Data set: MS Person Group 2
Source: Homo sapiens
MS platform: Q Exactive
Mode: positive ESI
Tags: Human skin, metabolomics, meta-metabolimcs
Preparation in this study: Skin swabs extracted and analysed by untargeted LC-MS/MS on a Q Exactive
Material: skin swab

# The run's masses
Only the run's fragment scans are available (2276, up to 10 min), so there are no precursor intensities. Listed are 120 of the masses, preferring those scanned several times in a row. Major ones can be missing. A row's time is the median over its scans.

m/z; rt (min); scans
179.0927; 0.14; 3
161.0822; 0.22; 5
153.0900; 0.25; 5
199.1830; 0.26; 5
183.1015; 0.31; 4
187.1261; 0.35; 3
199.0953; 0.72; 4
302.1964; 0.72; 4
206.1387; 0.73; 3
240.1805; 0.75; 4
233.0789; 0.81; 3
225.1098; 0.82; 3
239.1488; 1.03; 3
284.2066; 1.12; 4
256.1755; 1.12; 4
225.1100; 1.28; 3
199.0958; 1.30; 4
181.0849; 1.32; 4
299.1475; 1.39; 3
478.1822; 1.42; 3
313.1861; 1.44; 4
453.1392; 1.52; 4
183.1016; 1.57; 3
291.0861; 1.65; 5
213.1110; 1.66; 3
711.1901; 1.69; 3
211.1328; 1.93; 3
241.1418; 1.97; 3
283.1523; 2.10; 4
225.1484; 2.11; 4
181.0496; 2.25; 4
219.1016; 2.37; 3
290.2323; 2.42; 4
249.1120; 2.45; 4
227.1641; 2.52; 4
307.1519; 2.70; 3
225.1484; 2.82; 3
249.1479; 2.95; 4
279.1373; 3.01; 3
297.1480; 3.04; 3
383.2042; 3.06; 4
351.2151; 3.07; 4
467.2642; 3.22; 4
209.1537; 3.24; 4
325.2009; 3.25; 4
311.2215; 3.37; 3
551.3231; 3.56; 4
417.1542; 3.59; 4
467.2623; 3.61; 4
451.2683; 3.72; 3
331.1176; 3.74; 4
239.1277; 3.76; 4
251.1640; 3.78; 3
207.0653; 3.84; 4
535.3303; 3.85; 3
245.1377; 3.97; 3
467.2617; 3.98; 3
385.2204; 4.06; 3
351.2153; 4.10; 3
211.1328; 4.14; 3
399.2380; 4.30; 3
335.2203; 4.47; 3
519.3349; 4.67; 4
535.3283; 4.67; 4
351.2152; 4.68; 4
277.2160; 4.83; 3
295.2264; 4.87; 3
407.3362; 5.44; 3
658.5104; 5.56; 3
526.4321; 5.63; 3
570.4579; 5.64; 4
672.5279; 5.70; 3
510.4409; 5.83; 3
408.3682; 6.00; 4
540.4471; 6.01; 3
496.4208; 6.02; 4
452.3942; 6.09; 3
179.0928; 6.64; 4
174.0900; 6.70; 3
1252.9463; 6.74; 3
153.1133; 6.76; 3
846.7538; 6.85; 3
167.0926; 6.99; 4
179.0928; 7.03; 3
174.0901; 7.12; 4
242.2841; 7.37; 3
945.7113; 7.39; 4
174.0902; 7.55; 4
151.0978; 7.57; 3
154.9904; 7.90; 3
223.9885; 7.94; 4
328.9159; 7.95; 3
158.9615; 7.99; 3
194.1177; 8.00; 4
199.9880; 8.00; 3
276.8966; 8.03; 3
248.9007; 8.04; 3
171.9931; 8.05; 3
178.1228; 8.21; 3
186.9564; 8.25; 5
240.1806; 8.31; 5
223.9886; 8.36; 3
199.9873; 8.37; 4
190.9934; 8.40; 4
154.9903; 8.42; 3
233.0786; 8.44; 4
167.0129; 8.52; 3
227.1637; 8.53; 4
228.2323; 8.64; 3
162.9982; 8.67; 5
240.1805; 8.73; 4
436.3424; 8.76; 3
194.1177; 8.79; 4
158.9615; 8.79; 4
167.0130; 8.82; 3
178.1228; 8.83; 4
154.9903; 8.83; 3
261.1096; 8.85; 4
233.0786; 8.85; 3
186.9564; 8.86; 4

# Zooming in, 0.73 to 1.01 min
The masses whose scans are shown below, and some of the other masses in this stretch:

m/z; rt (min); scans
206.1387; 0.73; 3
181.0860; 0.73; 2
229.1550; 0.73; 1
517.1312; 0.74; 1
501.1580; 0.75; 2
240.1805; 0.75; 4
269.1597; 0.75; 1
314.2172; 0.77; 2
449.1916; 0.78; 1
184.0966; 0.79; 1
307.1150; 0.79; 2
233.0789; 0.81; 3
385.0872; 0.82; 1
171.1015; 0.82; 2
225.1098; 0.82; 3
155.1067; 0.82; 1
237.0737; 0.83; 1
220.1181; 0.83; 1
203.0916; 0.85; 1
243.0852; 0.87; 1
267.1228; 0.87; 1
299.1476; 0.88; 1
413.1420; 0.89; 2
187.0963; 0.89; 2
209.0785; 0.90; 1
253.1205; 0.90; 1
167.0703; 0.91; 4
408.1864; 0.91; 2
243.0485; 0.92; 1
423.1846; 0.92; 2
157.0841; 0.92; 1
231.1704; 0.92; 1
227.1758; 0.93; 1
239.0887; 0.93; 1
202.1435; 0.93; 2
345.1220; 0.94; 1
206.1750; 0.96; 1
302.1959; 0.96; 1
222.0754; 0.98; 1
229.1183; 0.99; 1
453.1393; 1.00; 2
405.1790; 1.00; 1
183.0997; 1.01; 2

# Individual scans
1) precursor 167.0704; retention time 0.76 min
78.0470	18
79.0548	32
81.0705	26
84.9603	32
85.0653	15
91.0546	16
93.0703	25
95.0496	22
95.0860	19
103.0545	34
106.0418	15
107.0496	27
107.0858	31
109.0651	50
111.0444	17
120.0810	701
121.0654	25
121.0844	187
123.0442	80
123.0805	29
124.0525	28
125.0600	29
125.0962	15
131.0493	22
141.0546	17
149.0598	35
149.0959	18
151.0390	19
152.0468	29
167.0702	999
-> Small ions: 123.0442 C7H7O2+, 109.0651 C7H9O+. Formula: undetermined. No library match.

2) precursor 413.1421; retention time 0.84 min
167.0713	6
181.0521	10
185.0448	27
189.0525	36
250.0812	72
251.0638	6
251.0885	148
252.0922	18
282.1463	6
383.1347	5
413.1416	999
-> Likely formula C17H26O10 ([M+Na]+, ion C17H26NaO10+). Confidence 0.98.
Chance of each structure for C17H26O10 [M+Na]+:
- COc1cc(CC(O)CO)cc(OC)c1OC1OC(CO)C(O)C(O)C1O, p=48%
- none of these, p=52%
Fragment ions:
- 167.0713 = C9H11O3+
- 185.0448 = C8H9O5+
- 189.0525 = C9H10NaO3+
- 250.0812 = C11H15NaO5+•
- 251.0885 = C11H16NaO5+
- 413.1416 = C17H26NaO10+ precursor

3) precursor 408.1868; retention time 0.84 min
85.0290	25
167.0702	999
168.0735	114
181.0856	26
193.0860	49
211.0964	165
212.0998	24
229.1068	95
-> Comes out with scan 2, and the two masses fit one molecule, C17H26O10, as [M+Na]+ there and [M+NH4]+ here. [M+NH4]+ of C17H26O10; a weak lead is COc1cc(CC(O)CO)cc(OC)c1OC1OC(CO)C(O)C(O)C1O or something close to it. Confidence 0.53.
Fragment ions:
- 167.0702 = C9H11O3+
- 193.0860 = C11H13O3+
- 211.0964 = C11H15O4+
- 229.1068 = C11H17O5+

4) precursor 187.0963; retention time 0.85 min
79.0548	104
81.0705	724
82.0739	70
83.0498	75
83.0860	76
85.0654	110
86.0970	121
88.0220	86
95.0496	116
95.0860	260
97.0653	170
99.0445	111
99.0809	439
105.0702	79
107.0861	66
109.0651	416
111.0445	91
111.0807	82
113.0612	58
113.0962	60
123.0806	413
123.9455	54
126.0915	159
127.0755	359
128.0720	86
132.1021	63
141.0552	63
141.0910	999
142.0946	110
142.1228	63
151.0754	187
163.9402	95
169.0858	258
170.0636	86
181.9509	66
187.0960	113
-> Precursor ion composition C9H15O4+; no structure assigned.
Fragment ions:
- 79.0548 = C6H7+
- 81.0705 = C6H9+
- 83.0498 = C5H7O+
- 83.0860 = C6H11+
- 85.0654 = C5H9O+
- 95.0496 = C6H7O+ loss of C3H8O3
- 95.0860 = C7H11+ loss of C2H4O4
- 97.0653 = C6H9O+ loss of C3H6O3
- 99.0445 = C5H7O2+ loss of C4H8O2
- 99.0809 = C6H11O+ loss of C3H4O3
- 105.0702 = C8H9+
- 107.0861 = C8H11+ loss of CH4O4
- 109.0651 = C7H9O+ loss of C2H6O3
- 111.0445 = C6H7O2+ loss of C3H8O2
- 111.0807 = C7H11O+ loss of C2H4O3
- 113.0962 = C7H13O+ loss of C2H2O3
- 127.0755 = C7H11O2+ loss of C2H4O2
- 141.0552 = C7H9O3+ loss of C2H6O
- 141.0910 = C8H13O2+ loss of CH2O2
- 151.0754 = C9H11O2+ loss of 2 H2O
- 169.0858 = C9H13O3+ loss of H2O
- 187.0960 = C9H15O4+ precursor

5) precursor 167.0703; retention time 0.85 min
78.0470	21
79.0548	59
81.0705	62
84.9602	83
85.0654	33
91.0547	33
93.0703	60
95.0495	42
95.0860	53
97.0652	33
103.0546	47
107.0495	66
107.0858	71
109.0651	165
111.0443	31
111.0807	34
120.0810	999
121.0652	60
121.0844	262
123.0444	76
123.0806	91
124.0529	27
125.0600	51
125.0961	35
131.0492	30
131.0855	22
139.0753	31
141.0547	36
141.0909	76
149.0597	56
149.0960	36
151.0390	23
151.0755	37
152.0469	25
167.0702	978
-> Small ions: 125.0600 C7H9O2+, 123.0444 C7H7O2+, 121.0652 C8H9O+, 109.0651 C7H9O+, 107.0858 C8H11+, 107.0495 C7H7O+, 95.0860 C7H11+, 93.0703 C7H9+, 81.0705 C6H9+, 79.0548 C6H7+. Formula: undetermined. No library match.

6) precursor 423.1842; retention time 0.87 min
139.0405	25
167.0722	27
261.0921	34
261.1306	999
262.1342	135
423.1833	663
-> Likely formula C16H32O11 ([M+Na]+, ion C16H32NaO11+). Confidence 0.78.
Chance of each structure for C16H32O11 [M+Na]+:
- OCCOCCOCCOCCOCCOC1OC(CO)C(O)C(O)C1O (in silico), p=10%
- none of these, p=90%
Fragment ions:
- 261.1306 = C10H22NaO6+
- 423.1833 = C16H32NaO11+ precursor

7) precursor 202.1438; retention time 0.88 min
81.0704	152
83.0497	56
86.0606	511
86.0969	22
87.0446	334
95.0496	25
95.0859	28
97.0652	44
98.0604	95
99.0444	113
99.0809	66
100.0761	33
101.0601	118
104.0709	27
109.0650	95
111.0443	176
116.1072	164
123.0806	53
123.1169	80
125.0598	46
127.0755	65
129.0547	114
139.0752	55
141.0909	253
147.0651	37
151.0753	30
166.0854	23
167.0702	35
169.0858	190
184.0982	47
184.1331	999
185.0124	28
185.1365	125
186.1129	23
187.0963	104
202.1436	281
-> Likely formula C10H19NO3 ([M+H]+, ion C10H20NO3+). Confidence 0.94.
Fragment ions:
- 81.0704 = C6H9+
- 83.0497 = C5H7O+
- 86.0606 = C4H8NO+
- 87.0446 = C4H7O2+
- 97.0652 = C6H9O+
- 98.0604 = C5H8NO+
- 99.0444 = C5H7O2+
- 99.0809 = C6H11O+
- 101.0601 = C5H9O2+
- 109.0650 = C7H9O+
- 111.0443 = C6H7O2+
- 116.1072 = C6H14NO+ loss of C4H6O2
- 123.1169 = C9H15+ loss of CH5NO3
- 125.0598 = C7H9O2+
- 127.0755 = C7H11O2+ loss of C3H9NO
- 129.0547 = C6H9O3+ loss of C4H11N
- 139.0752 = C8H11O2+
- 141.0909 = C8H13O2+ loss of C2H7NO
- 184.1331 = C10H18NO2+ loss of H2O
- 202.1436 = C10H20NO3+ precursor

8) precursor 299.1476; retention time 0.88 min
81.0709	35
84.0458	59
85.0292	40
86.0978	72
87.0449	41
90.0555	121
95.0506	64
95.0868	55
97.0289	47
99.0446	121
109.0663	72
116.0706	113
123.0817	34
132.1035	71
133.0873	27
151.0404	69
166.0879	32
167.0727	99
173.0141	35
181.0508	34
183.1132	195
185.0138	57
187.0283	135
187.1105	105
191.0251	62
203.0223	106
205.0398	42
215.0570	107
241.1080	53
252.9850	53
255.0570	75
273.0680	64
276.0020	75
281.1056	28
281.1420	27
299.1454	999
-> Small ions: 116.0706 C5H10NO2+, 99.0446 C5H7O2+, 97.0289 C5H5O2+, 90.0555 C3H8NO2+. Formula: undetermined. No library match.

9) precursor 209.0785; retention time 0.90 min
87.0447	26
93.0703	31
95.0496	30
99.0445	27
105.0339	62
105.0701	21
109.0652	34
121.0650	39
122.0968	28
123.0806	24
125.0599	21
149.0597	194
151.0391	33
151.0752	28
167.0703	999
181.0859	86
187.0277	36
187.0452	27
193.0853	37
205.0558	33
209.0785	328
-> Likely formula C9H14O4 ([M+Na]+, ion C9H14NaO4+). Another ion of the same compound would help confirm this. Confidence 0.88.
Fragment ions:
- 105.0339 = C7H5O+
- 149.0597 = C9H9O2+
- 167.0703 = C9H11O3+
- 209.0785 = C9H14NaO4+ precursor

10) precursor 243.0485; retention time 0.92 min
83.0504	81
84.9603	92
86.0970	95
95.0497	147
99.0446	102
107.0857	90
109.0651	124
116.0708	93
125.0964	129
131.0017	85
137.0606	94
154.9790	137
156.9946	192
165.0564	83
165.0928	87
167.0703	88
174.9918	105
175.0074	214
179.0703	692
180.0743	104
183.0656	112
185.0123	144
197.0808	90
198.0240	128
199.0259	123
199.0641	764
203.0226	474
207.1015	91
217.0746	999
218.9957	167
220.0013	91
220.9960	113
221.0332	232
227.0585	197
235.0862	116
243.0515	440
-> Small ions: 109.0651 C7H9O+, 99.0446 C5H7O2+, 95.0497 C6H7O+. Formula: undetermined. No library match.

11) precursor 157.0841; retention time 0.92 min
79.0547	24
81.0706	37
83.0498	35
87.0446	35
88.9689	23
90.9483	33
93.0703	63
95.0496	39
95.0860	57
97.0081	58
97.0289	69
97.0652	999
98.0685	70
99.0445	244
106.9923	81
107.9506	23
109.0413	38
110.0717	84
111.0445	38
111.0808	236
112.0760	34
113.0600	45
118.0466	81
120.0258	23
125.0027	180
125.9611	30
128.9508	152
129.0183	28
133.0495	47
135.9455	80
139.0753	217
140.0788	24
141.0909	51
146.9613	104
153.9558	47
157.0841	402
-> Ion formula probably C6H14NaO3+. The call may need more than this one scan.

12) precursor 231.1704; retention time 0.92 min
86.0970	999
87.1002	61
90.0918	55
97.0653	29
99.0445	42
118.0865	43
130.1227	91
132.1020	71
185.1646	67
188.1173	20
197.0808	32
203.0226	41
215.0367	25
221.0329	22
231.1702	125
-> Likely formula C11H22N2O3 ([M+H]+, ion C11H23N2O3+). Confidence 0.94. Likely class: Carboxylic acids and derivatives.
Fragment ions:
- 86.0970 = C5H12N+
- 90.0918 = C4H12NO+
- 99.0445 = C5H7O2+
- 118.0865 = C5H12NO2+
- 130.1227 = C7H16NO+
- 132.1020 = C6H14NO2+ loss of C5H9NO
- 185.1646 = C10H21N2O+ loss of CH2O2
- 231.1702 = C11H23N2O3+ precursor

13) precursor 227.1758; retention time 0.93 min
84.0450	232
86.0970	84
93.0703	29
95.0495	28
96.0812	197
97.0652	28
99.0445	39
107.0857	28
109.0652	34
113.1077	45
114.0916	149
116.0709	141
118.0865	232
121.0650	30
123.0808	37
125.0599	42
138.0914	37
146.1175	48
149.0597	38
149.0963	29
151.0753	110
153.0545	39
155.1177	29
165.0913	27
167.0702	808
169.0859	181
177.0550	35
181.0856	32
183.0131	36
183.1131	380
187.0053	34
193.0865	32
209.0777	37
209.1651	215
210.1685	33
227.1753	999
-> Ion formula C12H23N2O2+; adduct and structure open. Confidence 0.93.
Fragment ions:
- 84.0450 = C4H6NO+
- 86.0970 = C5H12N+
- 96.0812 = C6H10N+
- 99.0445 = C5H7O2+
- 109.0652 = C7H9O+
- 113.1077 = C6H13N2+
- 114.0916 = C6H12NO+
- 116.0709 = C5H10NO2+
- 118.0865 = C5H12NO2+
- 125.0599 = C7H9O2+
- 138.0914 = C8H12NO+ loss of C4H11NO
- 146.1175 = C7H16NO2+ loss of C5H7N
- 183.1131 = C9H15N2O2+ loss of C3H8
- 209.1651 = C12H21N2O+ loss of H2O
- 227.1753 = C12H23N2O2+ precursor

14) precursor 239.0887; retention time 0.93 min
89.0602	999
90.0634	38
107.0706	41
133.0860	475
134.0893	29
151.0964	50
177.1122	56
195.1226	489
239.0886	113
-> Likely formula C10H16O5 ([M+Na]+, ion C10H16NaO5+). A better scan would help confirm this. Confidence 0.84.
Fragment ions:
- 89.0602 = C4H9O2+
- 107.0706 = C4H11O3+
- 133.0860 = C6H13O3+
- 151.0964 = C6H15O4+ loss of C4HNaO
- 239.0886 = C10H16NaO5+ precursor

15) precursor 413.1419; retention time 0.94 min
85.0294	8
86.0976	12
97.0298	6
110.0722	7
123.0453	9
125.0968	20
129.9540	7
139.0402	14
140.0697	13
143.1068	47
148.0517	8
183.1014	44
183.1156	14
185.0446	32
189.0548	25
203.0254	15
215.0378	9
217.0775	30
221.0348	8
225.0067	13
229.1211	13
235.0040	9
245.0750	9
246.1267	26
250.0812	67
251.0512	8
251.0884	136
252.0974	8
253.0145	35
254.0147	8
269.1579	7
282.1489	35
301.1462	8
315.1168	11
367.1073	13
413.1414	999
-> Elutes with scan 3, and the two masses fit one molecule, C17H26O10, as [M+NH4]+ there and [M+Na]+ here. The ion is then C17H26NaO10+.
Chance of each structure for C17H26O10 [M+Na]+:
- COc1cc(CC(O)CO)cc(OC)c1OC1OC(CO)C(O)C(O)C1O, p=43%
- none of these, p=57%
Fragment ions:
- 85.0294 = C4H5O2+
- 143.1068 = C8H15O2+
- 183.1014 = C10H15O3+
- 185.0446 = C8H9O5+
- 189.0548 = C11H9O3+
- 229.1211 = C13H18NaO2+
- 250.0812 = C11H15NaO5+•
- 251.0884 = C11H16NaO5+
- 413.1414 = C17H26NaO10+ precursor

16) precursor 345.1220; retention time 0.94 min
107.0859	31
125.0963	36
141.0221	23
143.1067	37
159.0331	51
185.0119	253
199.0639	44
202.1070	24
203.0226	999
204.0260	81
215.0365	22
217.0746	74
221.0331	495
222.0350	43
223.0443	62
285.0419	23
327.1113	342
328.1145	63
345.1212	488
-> Neutral losses: H2O to 327.1113. Ranked ion formulas (unconfirmed): C14H22N2O6P+, score 0.11. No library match.

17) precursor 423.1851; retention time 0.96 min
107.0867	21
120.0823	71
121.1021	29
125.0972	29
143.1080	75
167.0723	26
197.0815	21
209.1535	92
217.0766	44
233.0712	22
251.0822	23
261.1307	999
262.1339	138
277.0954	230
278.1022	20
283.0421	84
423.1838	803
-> Ion formula probably C16H32NaO11+. A better scan would help confirm this. Confidence 0.70.
Fragment ions:
- 209.1535 = C13H21O2+
- 261.1307 = C10H22NaO6+
- 423.1838 = C16H32NaO11+ precursor

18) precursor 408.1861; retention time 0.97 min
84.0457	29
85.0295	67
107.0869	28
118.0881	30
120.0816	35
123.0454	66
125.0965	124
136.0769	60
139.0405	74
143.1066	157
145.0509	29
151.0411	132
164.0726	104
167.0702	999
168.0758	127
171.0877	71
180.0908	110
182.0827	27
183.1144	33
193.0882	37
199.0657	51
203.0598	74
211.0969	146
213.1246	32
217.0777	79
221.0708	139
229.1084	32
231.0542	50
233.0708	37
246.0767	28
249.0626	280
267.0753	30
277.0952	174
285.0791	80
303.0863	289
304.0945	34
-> Comes out with scan 2, and together they fit one molecule, C17H26O10, as [M+Na]+ there and [M+NH4]+ here. So this ion is probably C17H30NO10+.
Chance of each structure for C17H26O10 [M+NH4]+:
- COc1cc(CC(O)CO)cc(OC)c1OC1OC(CO)C(O)C(O)C1O, p=18%
- Todatriol glucoside, COc1cc(CC(O)COC2OC(CO)C(O)C(O)C2O)cc(O)c1OC, p=12%
- COc1cc(CC(O)COC2OC(CO)C(O)C(O)C2O)cc(OC)c1O, p=4%
- none of these, p=66%
Fragment ions:
- 143.1066 = C8H15O2+
- 167.0702 = C9H11O3+
- 211.0969 = C11H15O4+
- 277.0952 = C14H15NO5+•

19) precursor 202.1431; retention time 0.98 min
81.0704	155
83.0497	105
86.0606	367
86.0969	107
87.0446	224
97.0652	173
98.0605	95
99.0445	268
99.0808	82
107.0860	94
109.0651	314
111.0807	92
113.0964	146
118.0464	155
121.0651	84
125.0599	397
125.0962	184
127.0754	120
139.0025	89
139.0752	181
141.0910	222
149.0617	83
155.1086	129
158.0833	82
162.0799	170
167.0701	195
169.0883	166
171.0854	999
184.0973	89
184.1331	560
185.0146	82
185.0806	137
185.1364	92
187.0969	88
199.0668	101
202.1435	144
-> Ion formula probably C10H20NO3+. Confidence 0.76.
Fragment ions:
- 81.0704 = C6H9+
- 83.0497 = C5H7O+
- 86.0606 = C4H8NO+
- 86.0969 = C5H12N+
- 87.0446 = C4H7O2+
- 97.0652 = C6H9O+
- 98.0605 = C5H8NO+
- 99.0445 = C5H7O2+
- 99.0808 = C6H11O+
- 107.0860 = C8H11+
- 109.0651 = C7H9O+
- 111.0807 = C7H11O+ loss of C3H9NO2
- 113.0964 = C7H13O+ loss of C3H7NO2
- 121.0651 = C8H9O+
- 125.0599 = C7H9O2+
- 127.0754 = C7H11O2+ loss of C3H9NO
- 139.0752 = C8H11O2+
- 141.0910 = C8H13O2+ loss of C2H7NO
- 184.1331 = C10H18NO2+ loss of H2O
- 202.1435 = C10H20NO3+ precursor

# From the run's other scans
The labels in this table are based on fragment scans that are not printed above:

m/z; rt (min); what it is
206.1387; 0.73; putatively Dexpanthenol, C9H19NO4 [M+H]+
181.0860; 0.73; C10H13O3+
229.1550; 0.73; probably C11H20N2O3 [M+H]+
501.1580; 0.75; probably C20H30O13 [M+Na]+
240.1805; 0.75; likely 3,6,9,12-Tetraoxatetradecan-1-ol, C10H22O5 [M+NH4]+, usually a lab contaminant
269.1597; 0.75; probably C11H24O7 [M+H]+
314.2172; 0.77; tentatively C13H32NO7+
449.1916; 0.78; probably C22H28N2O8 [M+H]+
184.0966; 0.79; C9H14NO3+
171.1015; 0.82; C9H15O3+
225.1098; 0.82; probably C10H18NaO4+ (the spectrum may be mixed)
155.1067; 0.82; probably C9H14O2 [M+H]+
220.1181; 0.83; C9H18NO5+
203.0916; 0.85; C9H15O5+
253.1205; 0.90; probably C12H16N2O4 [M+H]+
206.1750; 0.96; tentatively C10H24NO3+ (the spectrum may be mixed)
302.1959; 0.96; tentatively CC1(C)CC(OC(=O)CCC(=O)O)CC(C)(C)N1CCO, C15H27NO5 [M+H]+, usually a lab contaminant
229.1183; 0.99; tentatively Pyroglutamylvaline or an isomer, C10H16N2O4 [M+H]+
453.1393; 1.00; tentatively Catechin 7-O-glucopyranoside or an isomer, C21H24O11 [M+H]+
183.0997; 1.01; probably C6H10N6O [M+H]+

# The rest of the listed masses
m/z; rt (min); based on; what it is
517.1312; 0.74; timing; probably [M+K]+ of the molecule that gives 501.1580 (C20H30O13)
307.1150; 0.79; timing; probably [M+K]+ of the molecule that gives 269.1597 (C11H24O7)
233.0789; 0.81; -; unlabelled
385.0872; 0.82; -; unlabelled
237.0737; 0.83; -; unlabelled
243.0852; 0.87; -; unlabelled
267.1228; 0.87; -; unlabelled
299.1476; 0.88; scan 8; unlabelled
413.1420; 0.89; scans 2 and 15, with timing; probably [M+Na]+ of the molecule that gives 408.1864 (tentatively COc1cc(CC(O)CO)cc(OC)c1OC1OC(CO)C(O)C(O)C1O or an isomer)
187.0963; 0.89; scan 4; C9H15O4+
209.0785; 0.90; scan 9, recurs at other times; probably C9H14O4 [M+Na]+ (perhaps background, or a peak's tail)
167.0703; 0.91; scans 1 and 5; unlabelled
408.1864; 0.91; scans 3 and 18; tentatively COc1cc(CC(O)CO)cc(OC)c1OC1OC(CO)C(O)C(O)C1O or an isomer, C17H26O10 [M+NH4]+
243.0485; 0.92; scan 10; unlabelled
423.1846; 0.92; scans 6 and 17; probably C16H32O11 [M+Na]+
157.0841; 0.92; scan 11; tentatively C6H14NaO3+
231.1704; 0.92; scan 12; probably C11H22N2O3 [M+H]+
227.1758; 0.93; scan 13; C12H23N2O2+
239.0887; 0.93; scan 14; probably C10H16O5 [M+Na]+
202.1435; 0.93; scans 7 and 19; probably C10H19NO3 [M+H]+
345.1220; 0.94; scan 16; unlabelled
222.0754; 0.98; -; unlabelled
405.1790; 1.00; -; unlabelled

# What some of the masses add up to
- At 0.75 min, 2 masses probably come from one molecule, C20H30O13: 501.1580 [M+Na]+ and 517.1312 [M+K]+.
- At 0.75 min, 2 masses probably come from one molecule, C11H24O7: 269.1597 [M+H]+ and 307.1150 [M+K]+.
- At 0.91 min, 2 masses probably come from one molecule, tentatively COc1cc(CC(O)CO)cc(OC)c1OC1OC(CO)C(O)C(O)C1O or an isomer (C17H26O10): 408.1864 [M+NH4]+ and 413.1420 [M+Na]+.